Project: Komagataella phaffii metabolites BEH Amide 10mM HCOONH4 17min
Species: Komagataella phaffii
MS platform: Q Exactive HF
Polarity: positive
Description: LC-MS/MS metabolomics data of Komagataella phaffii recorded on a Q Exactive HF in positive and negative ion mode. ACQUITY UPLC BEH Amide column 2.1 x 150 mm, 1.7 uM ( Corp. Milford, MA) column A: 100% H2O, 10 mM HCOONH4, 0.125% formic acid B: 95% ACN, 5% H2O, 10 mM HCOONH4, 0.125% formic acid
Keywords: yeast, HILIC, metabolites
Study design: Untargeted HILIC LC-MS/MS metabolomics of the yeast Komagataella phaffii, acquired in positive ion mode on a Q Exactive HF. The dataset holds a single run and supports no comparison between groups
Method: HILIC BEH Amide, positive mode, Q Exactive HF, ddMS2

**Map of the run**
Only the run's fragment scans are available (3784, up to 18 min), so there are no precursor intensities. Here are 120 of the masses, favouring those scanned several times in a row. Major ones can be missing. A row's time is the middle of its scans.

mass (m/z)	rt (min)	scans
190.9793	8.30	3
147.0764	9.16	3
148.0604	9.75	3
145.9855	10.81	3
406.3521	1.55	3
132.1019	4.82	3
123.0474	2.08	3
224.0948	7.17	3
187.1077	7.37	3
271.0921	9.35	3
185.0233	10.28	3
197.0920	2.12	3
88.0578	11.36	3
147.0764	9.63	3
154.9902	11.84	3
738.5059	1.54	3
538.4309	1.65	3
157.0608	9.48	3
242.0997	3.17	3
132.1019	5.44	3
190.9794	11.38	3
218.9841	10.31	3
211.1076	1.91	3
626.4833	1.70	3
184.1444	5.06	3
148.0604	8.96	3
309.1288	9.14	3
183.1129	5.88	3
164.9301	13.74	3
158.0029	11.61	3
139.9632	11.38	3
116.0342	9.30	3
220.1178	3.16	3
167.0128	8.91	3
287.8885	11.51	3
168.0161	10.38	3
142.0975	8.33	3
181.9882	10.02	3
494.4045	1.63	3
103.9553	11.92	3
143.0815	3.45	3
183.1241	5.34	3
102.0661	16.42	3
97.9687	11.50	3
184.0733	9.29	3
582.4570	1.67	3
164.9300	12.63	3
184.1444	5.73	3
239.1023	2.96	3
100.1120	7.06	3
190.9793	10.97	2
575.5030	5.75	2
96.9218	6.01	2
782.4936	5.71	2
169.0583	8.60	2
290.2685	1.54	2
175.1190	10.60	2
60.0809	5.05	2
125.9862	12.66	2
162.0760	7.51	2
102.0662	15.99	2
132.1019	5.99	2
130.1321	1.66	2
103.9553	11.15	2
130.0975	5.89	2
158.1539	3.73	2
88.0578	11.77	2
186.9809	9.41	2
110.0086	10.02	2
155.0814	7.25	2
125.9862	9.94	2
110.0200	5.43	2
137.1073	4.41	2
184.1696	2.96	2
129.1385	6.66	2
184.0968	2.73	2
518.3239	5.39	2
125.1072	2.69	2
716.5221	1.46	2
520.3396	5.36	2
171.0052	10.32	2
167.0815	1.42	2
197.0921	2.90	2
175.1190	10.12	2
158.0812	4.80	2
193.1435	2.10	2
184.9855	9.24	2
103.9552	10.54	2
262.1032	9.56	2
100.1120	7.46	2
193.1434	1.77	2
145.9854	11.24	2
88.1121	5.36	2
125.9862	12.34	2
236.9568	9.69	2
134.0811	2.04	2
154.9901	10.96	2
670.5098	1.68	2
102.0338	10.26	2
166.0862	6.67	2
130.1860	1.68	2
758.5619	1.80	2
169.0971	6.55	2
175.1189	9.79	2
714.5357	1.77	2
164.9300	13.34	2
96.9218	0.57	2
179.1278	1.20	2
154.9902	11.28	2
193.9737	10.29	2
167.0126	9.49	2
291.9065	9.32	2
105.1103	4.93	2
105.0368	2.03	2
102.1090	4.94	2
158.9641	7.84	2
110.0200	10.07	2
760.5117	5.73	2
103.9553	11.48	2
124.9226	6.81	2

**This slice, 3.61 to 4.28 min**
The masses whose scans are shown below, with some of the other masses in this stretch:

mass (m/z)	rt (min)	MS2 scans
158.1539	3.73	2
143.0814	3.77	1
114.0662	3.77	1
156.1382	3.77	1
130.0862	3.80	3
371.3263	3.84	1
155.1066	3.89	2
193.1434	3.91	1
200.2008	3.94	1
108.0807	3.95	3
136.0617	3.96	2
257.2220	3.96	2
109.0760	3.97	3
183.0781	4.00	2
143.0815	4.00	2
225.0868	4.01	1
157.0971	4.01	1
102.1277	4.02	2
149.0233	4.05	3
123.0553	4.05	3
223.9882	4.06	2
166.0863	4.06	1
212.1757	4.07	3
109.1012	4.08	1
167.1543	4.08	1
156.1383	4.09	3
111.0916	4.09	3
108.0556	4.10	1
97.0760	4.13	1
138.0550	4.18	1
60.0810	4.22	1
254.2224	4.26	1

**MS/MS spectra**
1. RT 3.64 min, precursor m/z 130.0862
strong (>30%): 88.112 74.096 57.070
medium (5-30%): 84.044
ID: Likely formula C6H11NO2 ([M+H]+, ion C6H12NO2+). (p = 0.85).
Peaks: 57.070 C4H9+ loss of C2H3NO2; 74.096 C4H12N+ loss of C2O2; 84.044 C4H6NO+ loss of C2H6O

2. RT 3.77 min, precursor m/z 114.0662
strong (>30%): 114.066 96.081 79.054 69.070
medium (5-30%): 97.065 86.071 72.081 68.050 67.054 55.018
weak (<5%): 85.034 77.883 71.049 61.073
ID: Composition C4H8N3O+; not identified further.

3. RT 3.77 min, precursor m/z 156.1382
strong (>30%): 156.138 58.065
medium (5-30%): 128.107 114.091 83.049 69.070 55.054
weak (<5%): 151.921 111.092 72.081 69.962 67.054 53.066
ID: Tentatively Triacetonamine, CC1(C)CC(=O)CC(C)(C)N1 or a related isomer (C9H17NO, [M+H]+). (p = 0.66). Class: Piperidines.
Ranked candidates for C9H17NO [M+H]+: Triacetonamine, CC1(C)CC(=O)CC(C)(C)N1: 42%; none of these: 58%
Peaks: 55.054 C4H7+; 58.065 C3H8N+ loss of C6H10O; 69.070 C5H9+ loss of C4H9NO; 72.081 C4H10N+ loss of C5H8O; 83.049 C5H7O+ loss of C4H11N; 114.091 C6H12NO+ loss of C3H6; 128.107 C7H14NO+ loss of C2H4; 156.138 C9H18NO+ precursor

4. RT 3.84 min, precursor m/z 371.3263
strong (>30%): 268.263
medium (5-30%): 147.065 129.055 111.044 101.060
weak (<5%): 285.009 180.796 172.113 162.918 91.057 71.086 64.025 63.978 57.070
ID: Composition C21H43N2O3+; not identified further. (p = 1.00). Class: Carboxylic acids and derivatives.
Peaks: 101.060 C5H9O2+; 111.044 C6H7O2+; 129.055 C6H9O3+; 268.263 C17H34NO+

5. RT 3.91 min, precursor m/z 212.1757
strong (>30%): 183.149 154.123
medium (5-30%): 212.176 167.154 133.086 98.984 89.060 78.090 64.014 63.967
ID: Ion formula probably C11H22N3O+. (p = 0.83).
Peaks: 154.123 C9H16NO+ loss of C2H6N2; 167.154 C10H19N2+ loss of CH3NO; 183.149 C10H19N2O+ loss of CH3N; 212.176 C11H22N3O+ precursor

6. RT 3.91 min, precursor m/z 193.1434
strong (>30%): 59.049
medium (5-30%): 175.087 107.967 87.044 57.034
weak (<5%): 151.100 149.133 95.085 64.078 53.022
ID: Likely formula C9H20O4 ([M+H]+, ion C9H21O4+). (p = 0.94). Class: Organooxygen compounds.
Ranked candidates for C9H20O4 [M+H]+: 2-[2-(2-hydroxypropoxy)propoxy]propan-1-ol, CC(O)COC(C)COC(C)CO: 10%; 3-[3-(3-hydroxypropoxy)propoxy]propan-1-ol, OCCCOCCCOCCCO: 10%; 1-[2-(2-hydroxypropoxy)propoxy]propan-2-ol, CC(O)COCC(C)OCC(C)O: 5%; none of these: 75%
Peaks: 57.034 C3H5O+; 59.049 C3H7O+; 87.044 C4H7O2+; 95.085 C7H11+

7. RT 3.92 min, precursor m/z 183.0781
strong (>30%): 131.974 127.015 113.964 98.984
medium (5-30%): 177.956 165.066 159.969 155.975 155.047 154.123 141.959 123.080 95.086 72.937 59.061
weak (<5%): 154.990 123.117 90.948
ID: Tentatively Triethyl phosphate, CCOP(=O)(OCC)OCC or a related isomer (C6H15O4P, [M+H]+). Much of the strong signal is not assigned to this ion.

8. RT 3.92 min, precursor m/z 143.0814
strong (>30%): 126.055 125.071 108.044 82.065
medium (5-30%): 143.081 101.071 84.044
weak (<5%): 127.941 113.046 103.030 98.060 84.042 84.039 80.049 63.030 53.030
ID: Likely formula C6H10N2O2 ([M+H]+, ion C6H11N2O2+). (p = 0.85).
Peaks: 80.049 C5H6N+ loss of CH5NO2; 82.065 C5H8N+ loss of CH3NO2; 84.044 C4H6NO+ loss of C2H5NO; 98.060 C5H8NO+ loss of CH3NO; 101.071 C4H9N2O+ loss of C2H2O; 108.044 C6H6NO+ loss of H2O + NH3; 125.071 C6H9N2O+ loss of H2O; 126.055 C6H8NO2+ loss of NH3; 143.081 C6H11N2O2+ precursor

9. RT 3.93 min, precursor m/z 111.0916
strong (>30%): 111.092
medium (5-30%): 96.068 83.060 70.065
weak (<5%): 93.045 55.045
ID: Composition C6H11N2+; not identified further. (p = 1.00).
Peaks: 70.065 C4H8N+ loss of C2H3N; 83.060 C4H7N2+ loss of C2H4; 111.092 C6H11N2+ precursor

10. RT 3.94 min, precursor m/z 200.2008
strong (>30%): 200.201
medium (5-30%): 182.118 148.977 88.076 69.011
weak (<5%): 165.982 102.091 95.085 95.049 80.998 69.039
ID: Likely formula C12H25NO ([M+H]+, ion C12H26NO+).

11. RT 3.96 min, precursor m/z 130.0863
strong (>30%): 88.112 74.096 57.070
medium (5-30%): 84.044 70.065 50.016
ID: Likely formula C6H11NO2 ([M+H]+, ion C6H12NO2+). (p = 0.85).
Peaks: 57.070 C4H9+ loss of C2H3NO2; 70.065 C4H8N+ loss of C2H4O2; 74.096 C4H12N+ loss of C2O2; 84.044 C4H6NO+ loss of C2H6O

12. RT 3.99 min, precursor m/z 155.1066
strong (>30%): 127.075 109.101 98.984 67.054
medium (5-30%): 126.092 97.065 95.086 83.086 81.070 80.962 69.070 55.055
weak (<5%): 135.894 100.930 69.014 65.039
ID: Likely formula C9H14O2 ([M+H]+, ion C9H15O2+). (p = 0.94).
Peaks: 55.055 C4H7+; 65.039 C5H5+ loss of C4H10O2; 67.054 C5H7+ loss of C4H8O2; 69.070 C5H9+ loss of C4H6O2; 81.070 C6H9+ loss of C3H6O2; 83.086 C6H11+ loss of C3H4O2; 95.086 C7H11+ loss of C2H4O2; 97.065 C6H9O+ loss of C3H6O; 109.101 C8H13+ loss of CH2O2; 127.075 C7H11O2+ loss of C2H4

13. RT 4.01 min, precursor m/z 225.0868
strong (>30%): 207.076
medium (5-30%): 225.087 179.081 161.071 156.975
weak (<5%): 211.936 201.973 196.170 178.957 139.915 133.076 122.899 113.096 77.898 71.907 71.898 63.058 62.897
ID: Ion formula probably C10H13N2O4+. The call may need more than this one scan. (p = 0.84).
Ranked candidates for C10H12N2O4 [M+H]+: 3-[5-(2-carboxyethyl)pyrazin-2-yl]propanoic acid, O=C(O)CCc1cnc(CCC(=O)O)cn1: 20%; none of these: 80%
Peaks: 161.071 C9H9N2O+ loss of CH2O2 + H2O; 179.081 C9H11N2O2+ loss of CH2O2; 207.076 C10H11N2O3+ loss of H2O; 225.087 C10H13N2O4+ precursor

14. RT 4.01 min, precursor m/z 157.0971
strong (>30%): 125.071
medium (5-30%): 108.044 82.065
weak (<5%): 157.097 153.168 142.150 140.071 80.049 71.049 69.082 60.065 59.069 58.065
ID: Likely formula C7H12N2O2 ([M+H]+, ion C7H13N2O2+). (p = 0.86).
Peaks: 58.065 C3H8N+ loss of C4H5NO2; 80.049 C5H6N+ loss of C2H7NO2; 82.065 C5H8N+ loss of C2H5NO2; 108.044 C6H6NO+; 125.071 C6H9N2O+ loss of CH4O; 157.097 C7H13N2O2+ precursor

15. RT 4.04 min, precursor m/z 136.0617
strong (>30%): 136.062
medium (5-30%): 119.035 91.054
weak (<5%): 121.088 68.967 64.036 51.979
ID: Composition C5H6N5+; not identified further.

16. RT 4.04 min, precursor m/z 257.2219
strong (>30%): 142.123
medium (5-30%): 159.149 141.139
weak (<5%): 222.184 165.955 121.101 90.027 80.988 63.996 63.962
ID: Likely formula C14H28N2O2 ([M+H]+, ion C14H29N2O2+). (p = 0.96). Class: Fatty Acyls.
Ranked candidates for C14H28N2O2 [M+H]+: N-[2-(hexanoylamino)ethyl]hexanamide, CCCCCC(=O)NCCNC(=O)CCCCC: 20%; 2-ethyl-N-[2-(2-ethylbutanoylamino)ethyl]butanamide, CCC(CC)C(=O)NCCNC(=O)C(CC)CC: 6%; none of these: 74%
Peaks: 141.139 C8H17N2+; 142.123 C8H16NO+; 159.149 C8H19N2O+ loss of C6H10O

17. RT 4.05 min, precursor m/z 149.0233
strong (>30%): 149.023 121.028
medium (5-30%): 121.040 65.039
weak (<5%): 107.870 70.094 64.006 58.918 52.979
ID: Composition C8H5O3+; not identified further. (p = 1.00).
Peaks: 65.039 C5H5+ loss of C3O3; 121.028 C7H5O2+ loss of CO; 149.023 C8H5O3+ precursor

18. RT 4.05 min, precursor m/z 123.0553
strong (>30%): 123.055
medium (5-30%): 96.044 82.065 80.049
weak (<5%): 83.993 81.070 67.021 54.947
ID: [M+H]+ of C6H6N2O; best candidate, uncertain: Nicotinamide, NC(=O)c1cccnc1. The call may need more than this one scan. (p = 0.50).
Ranked candidates for C6H6N2O [M+H]+: Nicotinamide, NC(=O)c1cccnc1: 50%; Isonicotinamide, NC(=O)c1ccncc1: 11%; none of these: 39%
Peaks: 80.049 C5H6N+ loss of HNCO; 96.044 C5H6NO+ loss of HCN; 123.055 C6H7N2O+ precursor

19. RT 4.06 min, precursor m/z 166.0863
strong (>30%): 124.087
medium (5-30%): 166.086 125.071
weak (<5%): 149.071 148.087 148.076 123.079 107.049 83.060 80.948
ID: Ion formula probably C9H12NO2+. The call may need more than this one scan.

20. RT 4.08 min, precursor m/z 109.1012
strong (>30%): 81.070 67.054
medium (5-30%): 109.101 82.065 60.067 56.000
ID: Composition C8H13+; not identified further. (p = 0.99).
Peaks: 67.054 C5H7+ loss of C3H6; 81.070 C6H9+ loss of C2H4; 109.101 C8H13+ precursor

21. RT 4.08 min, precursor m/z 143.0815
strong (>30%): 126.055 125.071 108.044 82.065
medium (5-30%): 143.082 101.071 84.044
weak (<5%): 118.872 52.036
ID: Likely formula C6H10N2O2 ([M+H]+, ion C6H11N2O2+). (p = 0.87).
Peaks: 82.065 C5H8N+ loss of CH3NO2; 84.044 C4H6NO+ loss of C2H5NO; 101.071 C4H9N2O+ loss of C2H2O; 108.044 C6H6NO+ loss of H2O + NH3; 125.071 C6H9N2O+ loss of H2O; 126.055 C6H8NO2+ loss of NH3; 143.082 C6H11N2O2+ precursor

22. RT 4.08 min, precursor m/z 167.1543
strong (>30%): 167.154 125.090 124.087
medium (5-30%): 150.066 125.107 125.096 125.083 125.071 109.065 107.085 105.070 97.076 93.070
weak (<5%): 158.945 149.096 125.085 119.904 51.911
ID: Neutral losses: C3H6 to 125.107. By mass alone: 125.107 C7H13N2+, 107.085 C8H11+, 97.076 C5H9N2+, 93.070 C7H9+.

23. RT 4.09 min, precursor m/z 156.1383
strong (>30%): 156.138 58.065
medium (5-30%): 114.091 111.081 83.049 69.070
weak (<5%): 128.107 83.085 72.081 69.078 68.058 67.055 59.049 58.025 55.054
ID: Tentatively Triacetonamine, CC1(C)CC(=O)CC(C)(C)N1 or a related isomer (C9H17NO, [M+H]+). (p = 0.66). Class: Piperidines.
Ranked candidates for C9H17NO [M+H]+: Triacetonamine, CC1(C)CC(=O)CC(C)(C)N1: 42%; none of these: 58%
Peaks: 58.065 C3H8N+ loss of C6H10O; 69.070 C5H9+ loss of C4H9NO; 72.081 C4H10N+ loss of C5H8O; 83.049 C5H7O+ loss of C4H11N; 111.081 C7H11O+ loss of C2H7N; 114.091 C6H12NO+ loss of C3H6; 128.107 C7H14NO+ loss of C2H4; 156.138 C9H18NO+ precursor

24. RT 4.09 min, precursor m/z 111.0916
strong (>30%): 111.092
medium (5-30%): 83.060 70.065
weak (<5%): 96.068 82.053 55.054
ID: Composition C6H11N2+; not identified further. (p = 1.00). Class: Azoles.
Peaks: 55.054 C4H7+ loss of C2H4N2; 70.065 C4H8N+ loss of C2H3N; 83.060 C4H7N2+ loss of C2H4; 111.092 C6H11N2+ precursor

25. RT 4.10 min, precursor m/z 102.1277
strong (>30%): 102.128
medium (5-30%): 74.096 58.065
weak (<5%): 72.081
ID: Likely formula C6H15N ([M+H]+, ion C6H16N+). (p = 0.92). Class: Organonitrogen compounds.
Ranked candidates for C6H15N [M+H]+: Triethylamine, CCN(CC)CC: 45%; none of these: 55%
Peaks: 58.065 C3H8N+ loss of C3H8; 72.081 C4H10N+ loss of C2H6; 74.096 C4H12N+ loss of C2H4; 102.128 C6H16N+ precursor

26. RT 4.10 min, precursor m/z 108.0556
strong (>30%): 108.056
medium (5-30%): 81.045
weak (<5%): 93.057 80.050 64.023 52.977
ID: Likely formula C5H5N3 ([M+H]+, ion C5H6N3+). (p = 0.84).
Peaks: 81.045 C4H5N2+ loss of HCN; 108.056 C5H6N3+ precursor

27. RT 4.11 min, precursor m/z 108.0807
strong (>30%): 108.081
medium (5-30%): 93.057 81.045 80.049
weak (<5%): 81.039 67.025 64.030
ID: Likely formula C7H9N ([M+H]+, ion C7H10N+).

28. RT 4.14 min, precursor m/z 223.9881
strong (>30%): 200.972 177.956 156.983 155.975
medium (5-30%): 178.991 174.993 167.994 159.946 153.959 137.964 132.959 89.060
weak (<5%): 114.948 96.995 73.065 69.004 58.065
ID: Reads as inorganic or metal-containing ion. (p = 0.80)

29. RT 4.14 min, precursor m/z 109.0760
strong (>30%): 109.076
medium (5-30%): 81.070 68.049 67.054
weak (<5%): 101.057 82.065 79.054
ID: Composition C6H9N2+; not identified further. (p = 1.00). Class: Diazines.
Peaks: 67.054 C5H7+ loss of CH2N2; 68.049 C4H6N+ loss of C2H3N; 82.065 C5H8N+ loss of HCN; 109.076 C6H9N2+ precursor

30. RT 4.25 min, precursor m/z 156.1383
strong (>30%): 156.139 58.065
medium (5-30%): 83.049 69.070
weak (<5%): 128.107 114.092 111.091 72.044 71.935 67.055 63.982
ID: Tentatively Triacetonamine, CC1(C)CC(=O)CC(C)(C)N1 or a related isomer (C9H17NO, [M+H]+). (p = 0.66). Class: Piperidines.
Ranked candidates for C9H17NO [M+H]+: Triacetonamine, CC1(C)CC(=O)CC(C)(C)N1: 42%; none of these: 58%
Peaks: 58.065 C3H8N+ loss of C6H10O; 69.070 C5H9+ loss of C4H9NO; 83.049 C5H7O+ loss of C4H11N; 156.139 C9H18NO+ precursor

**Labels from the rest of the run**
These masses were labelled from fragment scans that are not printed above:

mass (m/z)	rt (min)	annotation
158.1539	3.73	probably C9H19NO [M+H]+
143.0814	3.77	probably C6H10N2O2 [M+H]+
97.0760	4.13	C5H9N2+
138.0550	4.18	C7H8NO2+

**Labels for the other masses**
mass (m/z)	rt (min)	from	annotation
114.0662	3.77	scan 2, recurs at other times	probably C4H8N3O+ (perhaps background, or a peak's tail)
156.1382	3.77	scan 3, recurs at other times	tentatively Triacetonamine or an isomer, C9H17NO [M+H]+, usually a lab contaminant (perhaps background, or a peak's tail)
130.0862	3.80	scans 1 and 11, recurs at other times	probably C6H11NO2 [M+H]+ (perhaps background, or a peak's tail)
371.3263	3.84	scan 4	C21H43N2O3+
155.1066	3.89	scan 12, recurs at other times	probably C9H14O2 [M+H]+ (perhaps background, or a peak's tail)
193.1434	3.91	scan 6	probably C9H20O4 [M+H]+
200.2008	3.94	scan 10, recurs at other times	probably C12H25NO [M+H]+ (perhaps background, or a peak's tail)
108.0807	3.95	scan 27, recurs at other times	probably C7H9N [M+H]+ (perhaps background, or a peak's tail)
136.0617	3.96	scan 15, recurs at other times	probably C5H6N5+ (perhaps background, or a peak's tail)
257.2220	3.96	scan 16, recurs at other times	probably C14H28N2O2 [M+H]+ (perhaps background, or a peak's tail)
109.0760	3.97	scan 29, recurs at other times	C6H9N2+ (perhaps background, or a peak's tail)
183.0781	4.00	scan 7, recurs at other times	tentatively Triethyl phosphate or an isomer, C6H15O4P [M+H]+ (the spectrum may be mixed), usually a lab contaminant (perhaps background, or a peak's tail)
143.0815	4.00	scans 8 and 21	probably C6H10N2O2 [M+H]+
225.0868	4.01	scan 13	tentatively C10H13N2O4+
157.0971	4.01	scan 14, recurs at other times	probably C7H12N2O2 [M+H]+ (perhaps background, or a peak's tail)
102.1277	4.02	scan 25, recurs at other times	probably C6H15N [M+H]+ (perhaps background, or a peak's tail)
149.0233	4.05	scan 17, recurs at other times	C8H5O3+ (perhaps background, or a peak's tail)
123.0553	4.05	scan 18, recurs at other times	tentatively Nicotinamide, C6H6N2O [M+H]+ (perhaps background, or a peak's tail)
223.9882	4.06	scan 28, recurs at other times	probably an inorganic or metal-containing ion (perhaps background, or a peak's tail)
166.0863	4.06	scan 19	tentatively C9H12NO2+
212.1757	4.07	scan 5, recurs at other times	tentatively C11H22N3O+ (perhaps background, or a peak's tail)
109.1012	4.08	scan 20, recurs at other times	C8H13+ (perhaps background, or a peak's tail)
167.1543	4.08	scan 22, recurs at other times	unassigned (perhaps background, or a peak's tail)
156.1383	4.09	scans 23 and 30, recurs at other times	tentatively Triacetonamine or an isomer, C9H17NO [M+H]+, usually a lab contaminant (perhaps background, or a peak's tail)
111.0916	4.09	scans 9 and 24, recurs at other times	C6H11N2+ (perhaps background, or a peak's tail)
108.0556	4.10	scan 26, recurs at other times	probably C5H5N3 [M+H]+ (perhaps background, or a peak's tail)
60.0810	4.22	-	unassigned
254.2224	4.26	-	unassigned